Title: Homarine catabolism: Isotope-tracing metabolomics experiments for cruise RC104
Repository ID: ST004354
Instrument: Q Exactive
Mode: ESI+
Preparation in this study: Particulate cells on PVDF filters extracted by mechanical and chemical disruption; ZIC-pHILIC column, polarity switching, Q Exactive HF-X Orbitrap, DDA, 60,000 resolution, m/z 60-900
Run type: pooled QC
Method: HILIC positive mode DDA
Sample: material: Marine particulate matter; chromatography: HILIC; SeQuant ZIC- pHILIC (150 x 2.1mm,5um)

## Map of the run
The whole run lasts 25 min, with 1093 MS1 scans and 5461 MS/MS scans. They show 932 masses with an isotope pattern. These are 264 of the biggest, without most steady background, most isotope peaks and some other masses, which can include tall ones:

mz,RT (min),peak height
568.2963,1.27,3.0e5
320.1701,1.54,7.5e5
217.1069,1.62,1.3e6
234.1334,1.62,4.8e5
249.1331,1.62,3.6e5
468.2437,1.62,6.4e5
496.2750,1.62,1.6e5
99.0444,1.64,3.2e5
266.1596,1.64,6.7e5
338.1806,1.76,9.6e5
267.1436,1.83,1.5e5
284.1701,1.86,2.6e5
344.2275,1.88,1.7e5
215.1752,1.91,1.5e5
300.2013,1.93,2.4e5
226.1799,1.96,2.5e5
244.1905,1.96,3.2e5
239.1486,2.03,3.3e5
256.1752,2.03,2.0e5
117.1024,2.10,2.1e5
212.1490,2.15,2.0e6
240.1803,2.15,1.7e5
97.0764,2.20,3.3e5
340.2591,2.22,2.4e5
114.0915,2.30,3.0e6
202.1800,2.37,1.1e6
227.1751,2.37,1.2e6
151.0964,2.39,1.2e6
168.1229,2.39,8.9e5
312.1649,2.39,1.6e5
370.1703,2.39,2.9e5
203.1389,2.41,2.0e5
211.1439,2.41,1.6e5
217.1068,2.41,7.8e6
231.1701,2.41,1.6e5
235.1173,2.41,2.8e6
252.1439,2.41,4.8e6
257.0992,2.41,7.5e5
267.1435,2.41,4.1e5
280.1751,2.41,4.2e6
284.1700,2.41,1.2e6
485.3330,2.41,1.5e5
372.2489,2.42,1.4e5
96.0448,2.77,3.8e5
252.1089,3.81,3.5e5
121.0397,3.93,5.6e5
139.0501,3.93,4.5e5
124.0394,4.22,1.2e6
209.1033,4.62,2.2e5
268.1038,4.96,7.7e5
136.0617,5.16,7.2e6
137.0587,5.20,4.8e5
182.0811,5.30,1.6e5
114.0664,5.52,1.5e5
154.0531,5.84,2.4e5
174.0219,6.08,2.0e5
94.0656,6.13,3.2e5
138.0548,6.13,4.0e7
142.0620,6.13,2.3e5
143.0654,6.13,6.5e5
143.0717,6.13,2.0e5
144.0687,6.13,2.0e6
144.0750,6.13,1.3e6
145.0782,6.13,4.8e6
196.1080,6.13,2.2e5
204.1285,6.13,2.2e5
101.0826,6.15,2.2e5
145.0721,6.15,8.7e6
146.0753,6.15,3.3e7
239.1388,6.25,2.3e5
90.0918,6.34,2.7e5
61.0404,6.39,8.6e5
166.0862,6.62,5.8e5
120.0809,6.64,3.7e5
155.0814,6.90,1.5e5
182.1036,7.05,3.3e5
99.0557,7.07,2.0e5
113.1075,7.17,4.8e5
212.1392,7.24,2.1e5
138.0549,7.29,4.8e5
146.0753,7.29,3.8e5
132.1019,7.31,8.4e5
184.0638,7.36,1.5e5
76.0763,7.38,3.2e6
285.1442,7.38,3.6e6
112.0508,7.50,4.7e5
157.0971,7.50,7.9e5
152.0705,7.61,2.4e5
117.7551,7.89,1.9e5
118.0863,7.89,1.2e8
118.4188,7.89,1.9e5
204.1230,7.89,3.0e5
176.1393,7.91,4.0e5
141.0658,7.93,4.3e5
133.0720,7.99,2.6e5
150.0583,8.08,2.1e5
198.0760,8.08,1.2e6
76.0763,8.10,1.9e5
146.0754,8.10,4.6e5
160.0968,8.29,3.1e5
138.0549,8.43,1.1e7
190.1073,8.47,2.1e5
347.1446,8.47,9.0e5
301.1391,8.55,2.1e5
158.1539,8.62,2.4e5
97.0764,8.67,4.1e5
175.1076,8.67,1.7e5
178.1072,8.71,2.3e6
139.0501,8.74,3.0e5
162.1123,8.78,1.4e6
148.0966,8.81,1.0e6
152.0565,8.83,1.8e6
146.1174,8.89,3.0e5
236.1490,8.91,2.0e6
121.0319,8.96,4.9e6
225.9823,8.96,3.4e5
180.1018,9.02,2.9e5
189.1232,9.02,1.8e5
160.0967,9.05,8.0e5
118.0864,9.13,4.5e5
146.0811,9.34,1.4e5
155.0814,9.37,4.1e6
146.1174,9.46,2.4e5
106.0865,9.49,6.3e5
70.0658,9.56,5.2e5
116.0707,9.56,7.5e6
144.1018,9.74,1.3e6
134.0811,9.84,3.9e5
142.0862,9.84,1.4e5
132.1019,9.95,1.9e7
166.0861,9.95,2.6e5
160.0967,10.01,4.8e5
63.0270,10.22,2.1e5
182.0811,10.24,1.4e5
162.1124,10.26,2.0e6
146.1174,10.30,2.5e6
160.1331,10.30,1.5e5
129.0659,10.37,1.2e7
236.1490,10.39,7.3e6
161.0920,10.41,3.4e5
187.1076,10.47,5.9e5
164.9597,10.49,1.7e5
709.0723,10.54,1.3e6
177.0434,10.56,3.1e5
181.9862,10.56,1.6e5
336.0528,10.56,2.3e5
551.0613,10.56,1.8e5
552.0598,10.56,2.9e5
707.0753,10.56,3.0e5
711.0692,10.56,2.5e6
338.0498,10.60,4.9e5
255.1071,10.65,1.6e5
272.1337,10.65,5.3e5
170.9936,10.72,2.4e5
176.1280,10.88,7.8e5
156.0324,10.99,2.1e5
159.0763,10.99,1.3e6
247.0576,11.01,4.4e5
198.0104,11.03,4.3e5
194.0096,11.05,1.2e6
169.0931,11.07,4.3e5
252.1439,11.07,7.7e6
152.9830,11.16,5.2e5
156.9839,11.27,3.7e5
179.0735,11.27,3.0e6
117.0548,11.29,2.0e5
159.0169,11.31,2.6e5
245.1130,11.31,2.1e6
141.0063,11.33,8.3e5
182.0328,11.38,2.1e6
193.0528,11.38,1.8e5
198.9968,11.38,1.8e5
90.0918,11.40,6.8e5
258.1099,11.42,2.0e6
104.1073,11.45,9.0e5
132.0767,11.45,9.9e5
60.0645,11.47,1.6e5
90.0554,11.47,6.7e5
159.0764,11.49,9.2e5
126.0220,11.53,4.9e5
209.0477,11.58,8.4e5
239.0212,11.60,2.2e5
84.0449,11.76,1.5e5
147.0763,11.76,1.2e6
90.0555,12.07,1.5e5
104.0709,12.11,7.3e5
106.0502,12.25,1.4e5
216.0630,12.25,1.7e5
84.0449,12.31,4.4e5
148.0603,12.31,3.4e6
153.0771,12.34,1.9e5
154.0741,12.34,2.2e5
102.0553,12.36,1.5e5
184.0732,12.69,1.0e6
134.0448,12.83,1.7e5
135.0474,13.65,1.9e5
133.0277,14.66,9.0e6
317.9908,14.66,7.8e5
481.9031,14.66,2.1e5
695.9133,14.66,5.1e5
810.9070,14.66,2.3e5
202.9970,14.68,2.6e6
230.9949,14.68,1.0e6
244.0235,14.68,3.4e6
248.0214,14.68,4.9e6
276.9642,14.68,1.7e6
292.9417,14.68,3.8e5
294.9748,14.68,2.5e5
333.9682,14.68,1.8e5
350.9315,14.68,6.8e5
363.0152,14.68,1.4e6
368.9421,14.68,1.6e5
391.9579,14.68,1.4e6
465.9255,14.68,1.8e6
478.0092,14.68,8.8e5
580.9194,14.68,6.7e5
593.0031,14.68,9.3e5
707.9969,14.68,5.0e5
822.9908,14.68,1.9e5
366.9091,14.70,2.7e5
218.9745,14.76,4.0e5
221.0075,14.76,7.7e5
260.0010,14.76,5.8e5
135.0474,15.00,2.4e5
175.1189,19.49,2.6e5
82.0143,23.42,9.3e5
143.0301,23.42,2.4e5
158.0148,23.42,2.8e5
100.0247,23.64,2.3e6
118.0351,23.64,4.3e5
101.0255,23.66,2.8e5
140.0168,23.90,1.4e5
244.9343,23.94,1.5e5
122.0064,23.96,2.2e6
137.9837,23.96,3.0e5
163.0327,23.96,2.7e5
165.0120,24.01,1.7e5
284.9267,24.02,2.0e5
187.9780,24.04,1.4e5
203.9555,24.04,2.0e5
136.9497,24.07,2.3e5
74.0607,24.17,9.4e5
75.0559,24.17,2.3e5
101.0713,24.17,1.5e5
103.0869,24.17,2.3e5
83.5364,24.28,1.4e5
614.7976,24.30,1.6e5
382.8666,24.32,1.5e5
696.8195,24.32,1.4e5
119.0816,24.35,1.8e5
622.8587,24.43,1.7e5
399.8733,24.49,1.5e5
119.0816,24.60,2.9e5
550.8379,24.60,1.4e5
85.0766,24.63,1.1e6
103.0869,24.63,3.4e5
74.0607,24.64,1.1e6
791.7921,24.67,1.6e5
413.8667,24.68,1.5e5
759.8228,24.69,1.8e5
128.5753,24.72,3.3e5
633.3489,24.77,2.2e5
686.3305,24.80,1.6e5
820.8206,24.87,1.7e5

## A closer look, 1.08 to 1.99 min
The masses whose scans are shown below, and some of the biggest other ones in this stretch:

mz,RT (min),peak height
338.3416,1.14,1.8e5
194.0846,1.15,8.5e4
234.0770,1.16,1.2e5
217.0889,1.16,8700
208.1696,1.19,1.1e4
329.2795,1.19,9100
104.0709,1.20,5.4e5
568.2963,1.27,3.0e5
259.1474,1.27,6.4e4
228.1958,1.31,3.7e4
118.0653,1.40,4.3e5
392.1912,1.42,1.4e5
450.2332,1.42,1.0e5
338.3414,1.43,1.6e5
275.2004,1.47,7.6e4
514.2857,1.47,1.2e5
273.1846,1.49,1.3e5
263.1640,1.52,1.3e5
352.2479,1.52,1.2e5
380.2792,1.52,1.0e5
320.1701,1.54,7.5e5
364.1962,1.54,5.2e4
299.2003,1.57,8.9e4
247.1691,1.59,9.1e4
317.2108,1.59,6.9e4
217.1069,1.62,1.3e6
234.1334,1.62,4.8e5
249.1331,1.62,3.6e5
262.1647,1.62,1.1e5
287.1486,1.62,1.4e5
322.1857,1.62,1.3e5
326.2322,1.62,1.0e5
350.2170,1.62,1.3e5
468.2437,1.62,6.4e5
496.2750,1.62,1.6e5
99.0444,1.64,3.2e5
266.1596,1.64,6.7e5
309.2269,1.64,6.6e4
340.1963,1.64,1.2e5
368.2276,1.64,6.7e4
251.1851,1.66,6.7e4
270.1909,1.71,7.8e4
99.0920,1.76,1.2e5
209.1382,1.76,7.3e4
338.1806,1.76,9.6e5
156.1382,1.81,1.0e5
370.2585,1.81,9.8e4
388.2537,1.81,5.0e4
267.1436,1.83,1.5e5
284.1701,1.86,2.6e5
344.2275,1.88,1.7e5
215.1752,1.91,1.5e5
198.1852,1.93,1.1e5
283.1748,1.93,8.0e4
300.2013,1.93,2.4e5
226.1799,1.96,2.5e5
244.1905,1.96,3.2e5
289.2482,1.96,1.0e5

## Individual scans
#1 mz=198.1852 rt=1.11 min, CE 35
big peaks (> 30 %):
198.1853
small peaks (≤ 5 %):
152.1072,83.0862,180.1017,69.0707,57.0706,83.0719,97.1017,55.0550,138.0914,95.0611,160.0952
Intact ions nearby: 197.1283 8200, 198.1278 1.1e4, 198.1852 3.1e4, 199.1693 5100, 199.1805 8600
Ion formula C12H24NO+; adduct and structure open.

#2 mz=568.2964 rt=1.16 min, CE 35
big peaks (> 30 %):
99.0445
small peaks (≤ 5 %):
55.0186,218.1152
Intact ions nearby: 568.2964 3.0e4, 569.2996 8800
C25H46NO13+; most likely C25H42O13 as [M+NH4]+. No structure assigned. Estimated probability 0.86.
Assigned peaks:
  55.0186 C3H3O+
  99.0445 C5H7O2+

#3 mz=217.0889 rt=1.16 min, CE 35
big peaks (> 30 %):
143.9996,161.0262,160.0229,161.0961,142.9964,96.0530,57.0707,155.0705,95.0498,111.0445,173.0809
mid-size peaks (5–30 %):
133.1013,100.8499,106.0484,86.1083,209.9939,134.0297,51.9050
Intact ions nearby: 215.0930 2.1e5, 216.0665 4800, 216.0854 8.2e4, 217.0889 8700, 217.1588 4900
Neutral losses: C4H8 to 161.0262. Fragments with one fitting formula: 155.0705 C8H11O3+, 111.0445 C6H7O2+, 95.0498 C6H7O+. The spectrum may be mixed.

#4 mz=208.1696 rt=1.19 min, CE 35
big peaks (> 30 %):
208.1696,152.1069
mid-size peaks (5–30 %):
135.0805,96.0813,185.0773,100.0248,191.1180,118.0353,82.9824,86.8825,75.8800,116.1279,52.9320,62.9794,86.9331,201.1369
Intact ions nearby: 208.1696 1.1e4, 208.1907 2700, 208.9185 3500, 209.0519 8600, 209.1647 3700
Ion formula C13H22NO+; adduct and structure open. A better scan would help confirm this. Estimated probability 0.96.
Assigned peaks:
  96.0813 C6H10N+
  135.0805 C9H11O+
  152.1069 C9H14NO+
  208.1696 C13H22NO+ precursor

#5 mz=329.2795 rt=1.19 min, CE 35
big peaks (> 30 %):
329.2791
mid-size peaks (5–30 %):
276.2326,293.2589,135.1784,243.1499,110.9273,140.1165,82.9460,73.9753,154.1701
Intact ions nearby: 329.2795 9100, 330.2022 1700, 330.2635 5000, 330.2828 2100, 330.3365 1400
Ion formula probably C18H37N2O3+. Estimated probability 0.51.
Structure candidates for C18H36N2O3 [M+H]+, most likely first:
  7-hydroxyoctadecanediamide, NC(=O)CCCCCCCCCCC(O)CCCCCC(N)=O (0.12)
  none of these (0.88)
Assigned peaks:
  276.2326 C18H30NO+
  293.2589 C18H33N2O+
  329.2791 C18H37N2O3+ precursor

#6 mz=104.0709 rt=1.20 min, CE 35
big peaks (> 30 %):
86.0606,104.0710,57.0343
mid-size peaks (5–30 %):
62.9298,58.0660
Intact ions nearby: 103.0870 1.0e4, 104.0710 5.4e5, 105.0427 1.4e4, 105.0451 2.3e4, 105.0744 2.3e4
Likely 3-aminoisobutanoic acid, CC(CN)C(=O)O (C4H9NO2, [M+H]+). Estimated probability 0.80.
Structure candidates for C4H9NO2 [M+H]+, most likely first:
  3-aminoisobutanoic acid, CC(CN)C(=O)O (0.80)
  none of these (0.20)
Assigned peaks:
  57.0343 C3H5O+
  58.0660 C3H8N+
  86.0606 C4H8NO+
  104.0710 C4H10NO2+ precursor

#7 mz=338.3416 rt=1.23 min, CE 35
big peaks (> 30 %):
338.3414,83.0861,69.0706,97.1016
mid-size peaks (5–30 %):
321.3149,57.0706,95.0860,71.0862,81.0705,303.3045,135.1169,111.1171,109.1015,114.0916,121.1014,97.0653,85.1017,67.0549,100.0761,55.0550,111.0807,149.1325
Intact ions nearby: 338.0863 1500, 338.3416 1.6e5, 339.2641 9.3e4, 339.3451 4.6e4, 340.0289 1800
C22H44NO+; most likely C22H43NO as [M+H]+. No structure assigned. Estimated probability 0.95. Likely class: Fatty Acyls.
Assigned peaks:
  55.0550 C4H7+
  57.0706 C4H9+
  67.0549 C5H7+
  69.0706 C5H9+
  71.0862 C5H11+
  81.0705 C6H9+
  83.0861 C6H11+
  85.1017 C6H13+
  95.0860 C7H11+
  97.0653 C6H9O+
  97.1016 C7H13+
  100.0761 C5H10NO+
  109.1015 C8H13+
  111.0807 C7H11O+
  111.1171 C8H15+
  114.0916 C6H12NO+
  121.1014 C9H13+
  135.1169 C10H15+
  149.1325 C11H17+
  303.3045 C22H39+
  338.3414 C22H44NO+ precursor

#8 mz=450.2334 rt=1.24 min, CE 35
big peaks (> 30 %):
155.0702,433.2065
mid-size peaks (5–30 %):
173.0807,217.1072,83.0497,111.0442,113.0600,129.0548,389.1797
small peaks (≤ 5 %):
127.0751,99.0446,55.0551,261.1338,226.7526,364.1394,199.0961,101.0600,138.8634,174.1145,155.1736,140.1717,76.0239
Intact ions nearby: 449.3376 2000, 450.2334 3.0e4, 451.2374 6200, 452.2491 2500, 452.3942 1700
Likely 1,4,7,14,17,20-hexaoxacyclohexacosane-8,13,21,26-tetrone, O=C1CCCCC(=O)OCCOCCOC(=O)CCCCC(=O)OCCOCCO1 (C20H32O10, [M+NH4]+). Estimated probability 0.72. Likely class: Carboxylic acids and derivatives.
Structure candidates for C20H32O10 [M+NH4]+, most likely first:
  1,4,7,14,17,20-hexaoxacyclohexacosane-8,13,21,26-tetrone, O=C1CCCCC(=O)OCCOCCOC(=O)CCCCC(=O)OCCOCCO1 (0.72)
  none of these (0.28)
Assigned peaks:
  83.0497 C5H7O+
  99.0446 C5H7O2+
  111.0442 C6H7O2+
  113.0600 C6H9O2+
  127.0751 C7H11O2+
  129.0548 C6H9O3+
  155.0702 C8H11O3+
  173.0807 C8H13O4+
  217.1072 C10H17O5+

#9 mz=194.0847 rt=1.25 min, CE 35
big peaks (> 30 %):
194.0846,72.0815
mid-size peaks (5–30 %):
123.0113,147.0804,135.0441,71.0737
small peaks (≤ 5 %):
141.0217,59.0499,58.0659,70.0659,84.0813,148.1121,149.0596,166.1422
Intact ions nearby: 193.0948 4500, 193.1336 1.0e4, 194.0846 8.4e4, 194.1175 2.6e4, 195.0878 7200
Ion formula probably C7H16NO3S+. Estimated probability 0.77.
Assigned peaks:
  59.0499 C3H7O+
  72.0815 C4H10N+
  123.0113 C3H7O3S+
  194.0846 C7H16NO3S+ precursor

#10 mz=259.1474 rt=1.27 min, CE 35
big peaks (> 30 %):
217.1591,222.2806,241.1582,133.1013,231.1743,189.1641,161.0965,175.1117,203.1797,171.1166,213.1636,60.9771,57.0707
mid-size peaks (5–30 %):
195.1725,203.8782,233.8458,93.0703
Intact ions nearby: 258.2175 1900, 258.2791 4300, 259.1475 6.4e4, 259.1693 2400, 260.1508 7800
Fragments with one fitting formula: 133.1013 C10H13+, 93.0703 C7H9+.

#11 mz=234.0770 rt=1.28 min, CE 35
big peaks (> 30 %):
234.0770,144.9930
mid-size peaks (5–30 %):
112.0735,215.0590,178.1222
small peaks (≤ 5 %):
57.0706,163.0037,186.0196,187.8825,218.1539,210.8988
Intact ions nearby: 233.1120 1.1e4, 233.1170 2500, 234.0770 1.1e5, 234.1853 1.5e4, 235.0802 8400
Tentatively C[N+](C)(CCO)CCCS(=O)(=O)[O-] (C7H17NO4S, [M+Na]+). Estimated probability 0.54. Likely class: Organic sulfonic acids and derivatives.
Structure candidates for C7H17NO4S [M+Na]+, most likely first:
  C[N+](C)(CCO)CCCS(=O)(=O)[O-] (0.54)
  none of these (0.46)
Assigned peaks:
  112.0735 C4H11NNaO+
  144.9930 C3H6NaO3S+
  234.0770 C7H17NNaO4S+ precursor

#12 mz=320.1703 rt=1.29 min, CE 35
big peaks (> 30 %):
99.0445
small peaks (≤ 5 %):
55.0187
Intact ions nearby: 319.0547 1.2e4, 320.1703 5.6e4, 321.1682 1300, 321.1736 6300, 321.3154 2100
Likely Tetraethylene glycol diacrylate, C=CC(=O)OCCOCCOCCOCCOC(=O)C=C (C14H22O7, [M+NH4]+). Estimated probability 0.74.
Structure candidates for C14H22O7 [M+NH4]+, most likely first:
  Tetraethylene glycol diacrylate, C=CC(=O)OCCOCCOCCOCCOC(=O)C=C (0.74)
  none of these (0.26)
Assigned peaks:
  55.0187 C3H3O+
  99.0445 C5H7O2+

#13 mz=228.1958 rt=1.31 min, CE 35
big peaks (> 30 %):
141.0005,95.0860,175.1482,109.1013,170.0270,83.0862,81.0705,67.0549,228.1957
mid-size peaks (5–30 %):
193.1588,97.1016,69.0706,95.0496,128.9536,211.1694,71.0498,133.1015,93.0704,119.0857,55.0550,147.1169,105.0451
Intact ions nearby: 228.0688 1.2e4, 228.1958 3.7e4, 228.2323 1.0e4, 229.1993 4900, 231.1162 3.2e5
Ion formula C13H26NO2+; adduct and structure open. Estimated probability 1.00.
Assigned peaks:
  55.0550 C4H7+
  67.0549 C5H7+
  69.0706 C5H9+
  71.0498 C4H7O+
  81.0705 C6H9+
  83.0862 C6H11+
  93.0704 C7H9+
  95.0496 C6H7O+
  95.0860 C7H11+
  97.1016 C7H13+
  109.1013 C8H13+
  119.0857 C9H11+
  133.1015 C10H13+
  147.1169 C11H15+
  175.1482 C13H19+
  193.1588 C13H21O+
  211.1694 C13H23O2+
  228.1957 C13H26NO2+ precursor

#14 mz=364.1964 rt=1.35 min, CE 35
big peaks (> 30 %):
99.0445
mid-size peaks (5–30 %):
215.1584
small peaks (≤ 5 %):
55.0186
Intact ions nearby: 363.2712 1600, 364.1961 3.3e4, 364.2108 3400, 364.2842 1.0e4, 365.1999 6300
Likely C=CC(=O)OCCOCCOCCOCCOCCOC(=O)C=C (C16H26O8, [M+NH4]+). Estimated probability 0.70. Likely class: Carboxylic acids and derivatives.
Structure candidates for C16H26O8 [M+NH4]+, most likely first:
  C=CC(=O)OCCOCCOCCOCCOCCOC(=O)C=C (0.70)
  none of these (0.30)
Assigned peaks:
  55.0186 C3H3O+
  99.0445 C5H7O2+

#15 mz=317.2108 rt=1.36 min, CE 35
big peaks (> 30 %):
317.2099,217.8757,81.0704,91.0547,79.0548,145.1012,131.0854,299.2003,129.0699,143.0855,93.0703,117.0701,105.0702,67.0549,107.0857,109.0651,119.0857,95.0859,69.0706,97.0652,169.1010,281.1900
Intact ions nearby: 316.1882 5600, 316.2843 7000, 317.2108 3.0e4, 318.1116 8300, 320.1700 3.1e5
Neutral losses: H2O to 299.2003, 2 H2O to 281.1900. Fragments with one fitting formula: 145.1012 C11H13+, 143.0855 C11H11+, 131.0854 C10H11+, 129.0699 C10H9+, 119.0857 C9H11+, 117.0701 C9H9+, 109.0651 C7H9O+, 107.0857 C8H11+, 105.0702 C8H9+, 97.0652 C6H9O+, 95.0859 C7H11+, 93.0703 C7H9+, 91.0547 C7H7+, 81.0704 C6H9+, 79.0548 C6H7+, 67.0549 C5H7+.

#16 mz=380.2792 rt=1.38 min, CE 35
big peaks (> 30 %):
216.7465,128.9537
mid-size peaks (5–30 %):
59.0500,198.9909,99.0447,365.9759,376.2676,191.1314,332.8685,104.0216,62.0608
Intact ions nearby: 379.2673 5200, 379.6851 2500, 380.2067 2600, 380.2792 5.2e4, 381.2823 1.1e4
Ion formula probably C22H38NO4+. Much of the strong signal is not assigned to this ion.

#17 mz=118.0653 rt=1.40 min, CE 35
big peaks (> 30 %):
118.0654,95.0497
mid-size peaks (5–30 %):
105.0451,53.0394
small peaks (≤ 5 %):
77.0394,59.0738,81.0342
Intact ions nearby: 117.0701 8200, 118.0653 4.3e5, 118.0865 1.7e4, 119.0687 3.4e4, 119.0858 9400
Ion formula probably C8H8N+.

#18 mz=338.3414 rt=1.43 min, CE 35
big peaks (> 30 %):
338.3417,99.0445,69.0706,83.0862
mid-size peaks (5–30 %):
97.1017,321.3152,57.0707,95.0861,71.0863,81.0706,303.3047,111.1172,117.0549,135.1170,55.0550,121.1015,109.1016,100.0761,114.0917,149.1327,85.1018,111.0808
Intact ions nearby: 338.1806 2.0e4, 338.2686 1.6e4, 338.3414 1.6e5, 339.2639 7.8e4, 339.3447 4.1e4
Ion formula C22H44NO+; adduct and structure open. Estimated probability 1.00.
Assigned peaks:
  55.0550 C4H7+
  57.0707 C4H9+
  69.0706 C5H9+
  71.0863 C5H11+
  81.0706 C6H9+
  83.0862 C6H11+
  85.1018 C6H13+
  95.0861 C7H11+
  97.1017 C7H13+
  100.0761 C5H10NO+
  109.1016 C8H13+
  111.0808 C7H11O+
  111.1172 C8H15+
  114.0917 C6H12NO+
  121.1015 C9H13+
  135.1170 C10H15+
  149.1327 C11H17+
  303.3047 C22H39+
  321.3152 C22H41O+
  338.3417 C22H44NO+ precursor

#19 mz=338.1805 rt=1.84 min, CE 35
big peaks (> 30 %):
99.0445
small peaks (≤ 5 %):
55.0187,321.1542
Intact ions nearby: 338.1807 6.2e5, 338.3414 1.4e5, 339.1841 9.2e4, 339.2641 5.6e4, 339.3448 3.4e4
Tentatively C=CC(=O)OCCOCCOCCOCCOCCC(=O)O (C14H24O8, [M+NH4]+). Estimated probability 0.67. Likely class: Carboxylic acids and derivatives.
Structure candidates for C14H24O8 [M+NH4]+, most likely first:
  C=CC(=O)OCCOCCOCCOCCOCCC(=O)O (0.67)
  C=C1C(=O)OCCOCCOCCOCCOCCOC1O (in silico) (0.03)
  none of these (0.30)
Assigned peaks:
  55.0187 C3H3O+
  99.0445 C5H7O2+

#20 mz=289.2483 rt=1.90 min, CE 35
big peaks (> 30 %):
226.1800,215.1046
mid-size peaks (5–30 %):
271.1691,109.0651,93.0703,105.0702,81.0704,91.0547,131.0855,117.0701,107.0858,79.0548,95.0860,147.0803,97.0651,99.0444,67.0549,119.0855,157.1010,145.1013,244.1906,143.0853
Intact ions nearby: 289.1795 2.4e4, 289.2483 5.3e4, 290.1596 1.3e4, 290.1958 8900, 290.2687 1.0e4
Ion formula probably C15H33N2O3+. The call may need more than this one scan. Estimated probability 0.81.
Assigned peaks:
  67.0549 C5H7+
  79.0548 C6H7+
  81.0704 C6H9+
  91.0547 C7H7+
  93.0703 C7H9+
  95.0860 C7H11+
  97.0651 C6H9O+
  99.0444 C5H7O2+
  105.0702 C8H9+
  107.0858 C8H11+
  109.0651 C7H9O+
  117.0701 C9H9+
  119.0855 C9H11+
  131.0855 C10H11+
  143.0853 C11H11+
  145.1013 C11H13+
  147.0803 C10H11O+
  157.1010 C12H13+
  226.1800 C13H24NO2+
  244.1906 C13H26NO3+

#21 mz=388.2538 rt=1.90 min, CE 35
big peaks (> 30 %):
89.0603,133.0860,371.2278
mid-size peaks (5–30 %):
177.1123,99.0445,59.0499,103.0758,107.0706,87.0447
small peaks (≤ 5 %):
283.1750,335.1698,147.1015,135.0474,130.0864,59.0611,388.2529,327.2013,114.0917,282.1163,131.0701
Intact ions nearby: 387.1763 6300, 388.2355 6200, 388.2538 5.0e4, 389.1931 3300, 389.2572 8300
Likely Octaethylene glycol, OCCOCCOCCOCCOCCOCCOCCOCCO (C16H34O9, [M+NH4]+). Estimated probability 0.89. Likely class: Organooxygen compounds.
Structure candidates for C16H34O9 [M+NH4]+, most likely first:
  Octaethylene glycol, OCCOCCOCCOCCOCCOCCOCCOCCO (0.89)
  none of these (0.11)
Assigned peaks:
  59.0499 C3H7O+
  87.0447 C4H7O2+
  89.0603 C4H9O2+
  99.0445 C5H7O2+
  103.0758 C5H11O2+
  107.0706 C4H11O3+
  133.0860 C6H13O3+
  147.1015 C7H15O3+
  177.1123 C8H17O4+
  283.1750 C12H27O7+
  371.2278 C16H35O9+
  388.2529 C16H38NO9+ precursor

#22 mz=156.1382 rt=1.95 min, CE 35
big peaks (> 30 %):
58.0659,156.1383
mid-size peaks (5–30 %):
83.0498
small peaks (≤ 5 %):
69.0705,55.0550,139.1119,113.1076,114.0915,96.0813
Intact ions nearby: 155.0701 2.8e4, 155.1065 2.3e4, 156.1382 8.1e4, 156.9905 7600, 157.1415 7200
Likely Triacetonamine, CC1(C)CC(=O)CC(C)(C)N1 (C9H17NO, [M+H]+). Estimated probability 0.83. Likely class: Piperidines.
Structure candidates for C9H17NO [M+H]+, most likely first:
  Triacetonamine, CC1(C)CC(=O)CC(C)(C)N1 (0.83)
  none of these (0.17)
Assigned peaks:
  58.0659 C3H8N+
  83.0498 C5H7O+
  156.1383 C9H18NO+ precursor

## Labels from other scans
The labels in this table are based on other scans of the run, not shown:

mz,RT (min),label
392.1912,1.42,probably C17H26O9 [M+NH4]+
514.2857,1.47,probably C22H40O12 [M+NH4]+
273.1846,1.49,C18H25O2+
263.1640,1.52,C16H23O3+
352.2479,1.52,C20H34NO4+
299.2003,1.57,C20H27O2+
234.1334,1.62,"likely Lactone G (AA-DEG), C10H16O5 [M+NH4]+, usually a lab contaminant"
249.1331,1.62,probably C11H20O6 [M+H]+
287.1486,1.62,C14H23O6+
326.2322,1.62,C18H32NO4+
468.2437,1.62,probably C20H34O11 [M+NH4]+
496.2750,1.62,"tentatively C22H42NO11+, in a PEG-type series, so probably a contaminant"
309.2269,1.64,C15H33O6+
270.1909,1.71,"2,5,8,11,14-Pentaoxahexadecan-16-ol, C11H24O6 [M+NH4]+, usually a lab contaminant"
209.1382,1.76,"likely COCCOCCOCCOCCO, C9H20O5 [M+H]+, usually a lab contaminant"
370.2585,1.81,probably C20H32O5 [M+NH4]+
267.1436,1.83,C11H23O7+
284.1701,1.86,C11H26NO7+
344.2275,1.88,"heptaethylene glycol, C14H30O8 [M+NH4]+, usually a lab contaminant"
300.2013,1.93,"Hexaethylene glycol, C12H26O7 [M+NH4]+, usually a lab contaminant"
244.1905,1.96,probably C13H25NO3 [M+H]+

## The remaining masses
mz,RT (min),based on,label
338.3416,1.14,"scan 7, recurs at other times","probably C22H43NO [M+H]+ (perhaps background, or a peak's tail)"
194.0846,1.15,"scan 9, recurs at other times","tentatively C7H16NO3S+ (perhaps background, or a peak's tail)"
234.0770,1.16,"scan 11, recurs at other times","tentatively C[N+](C)(CCO)CCCS(=O)(=O)[O-], C7H17NO4S [M+Na]+, usually a lab contaminant (perhaps background, or a peak's tail)"
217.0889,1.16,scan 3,not assigned
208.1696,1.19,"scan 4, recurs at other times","probably C13H22NO+ (perhaps background, or a peak's tail)"
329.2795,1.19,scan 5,tentatively C18H37N2O3+
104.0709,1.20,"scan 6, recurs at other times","likely 3-aminoisobutanoic acid, C4H9NO2 [M+H]+ (perhaps background, or a peak's tail)"
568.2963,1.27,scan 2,probably C25H42O13 [M+NH4]+
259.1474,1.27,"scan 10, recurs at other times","not assigned (perhaps background, or a peak's tail)"
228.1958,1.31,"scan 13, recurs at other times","C13H26NO2+ (perhaps background, or a peak's tail)"
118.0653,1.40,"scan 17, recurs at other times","tentatively C8H8N+ (perhaps background, or a peak's tail)"
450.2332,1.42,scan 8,"likely 1,4,7,14,17,20-hexaoxacyclohexacosane-8,13,21,26-tetrone, C20H32O10 [M+NH4]+, usually a lab contaminant"
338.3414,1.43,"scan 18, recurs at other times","C22H44NO+ (perhaps background, or a peak's tail)"
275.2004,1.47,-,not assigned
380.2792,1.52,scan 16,tentatively C22H38NO4+ (the spectrum may be mixed)
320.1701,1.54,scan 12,"likely Tetraethylene glycol diacrylate, C14H22O7 [M+NH4]+, usually a lab contaminant"
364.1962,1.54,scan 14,"likely C=CC(=O)OCCOCCOCCOCCOCCOC(=O)C=C, C16H26O8 [M+NH4]+, usually a lab contaminant"
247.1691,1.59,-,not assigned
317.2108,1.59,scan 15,not assigned
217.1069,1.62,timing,"probably [M+H]+ of the molecule that gives 234.1334 (likely Lactone G (AA-DEG)), usually a lab contaminant"
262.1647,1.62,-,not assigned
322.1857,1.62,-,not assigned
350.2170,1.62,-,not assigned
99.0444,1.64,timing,"probably an in-source fragment of the molecule that gives 320.1701 (likely Tetraethylene glycol diacrylate), usually a lab contaminant"
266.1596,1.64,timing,probably [M+NH4]+ of the molecule that gives 249.1331 (C11H20O6)
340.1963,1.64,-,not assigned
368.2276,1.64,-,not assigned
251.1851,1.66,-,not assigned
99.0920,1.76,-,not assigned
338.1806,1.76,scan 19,"tentatively C=CC(=O)OCCOCCOCCOCCOCCC(=O)O, C14H24O8 [M+NH4]+, usually a lab contaminant"
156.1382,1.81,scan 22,"likely Triacetonamine, C9H17NO [M+H]+, usually a lab contaminant"
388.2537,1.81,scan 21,"likely Octaethylene glycol, C16H34O9 [M+NH4]+, usually a lab contaminant"
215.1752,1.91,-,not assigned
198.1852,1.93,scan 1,probably C12H24NO+
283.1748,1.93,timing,"probably [M+H]+ of the molecule that gives 300.2013 (Hexaethylene glycol), usually a lab contaminant"
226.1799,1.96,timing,probably [M+H-H2O]+ of the molecule that gives 244.1905 (C13H25NO3)
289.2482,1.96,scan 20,tentatively C15H33N2O3+

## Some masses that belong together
- At 1.54 min, 2 masses probably come from one molecule, likely Tetraethylene glycol diacrylate (C14H22O7), usually a lab contaminant: 320.1701 [M+NH4]+ and 99.0444 fragment.
- At 1.62 min, 2 masses probably come from one molecule, likely Lactone G (AA-DEG) (C10H16O5), usually a lab contaminant: 234.1334 [M+NH4]+ and 217.1069 [M+H]+.
- At 1.62 min, 2 masses probably come from one molecule, C11H20O6: 249.1331 [M+H]+ and 266.1596 [M+NH4]+.
- At 1.93 min, 2 masses probably come from one molecule, Hexaethylene glycol (C12H26O7), usually a lab contaminant: 300.2013 [M+NH4]+ and 283.1748 [M+H]+.
- At 1.96 min, 2 masses probably come from one molecule, C13H25NO3: 244.1905 [M+H]+ and 226.1799 [M+H-H2O]+.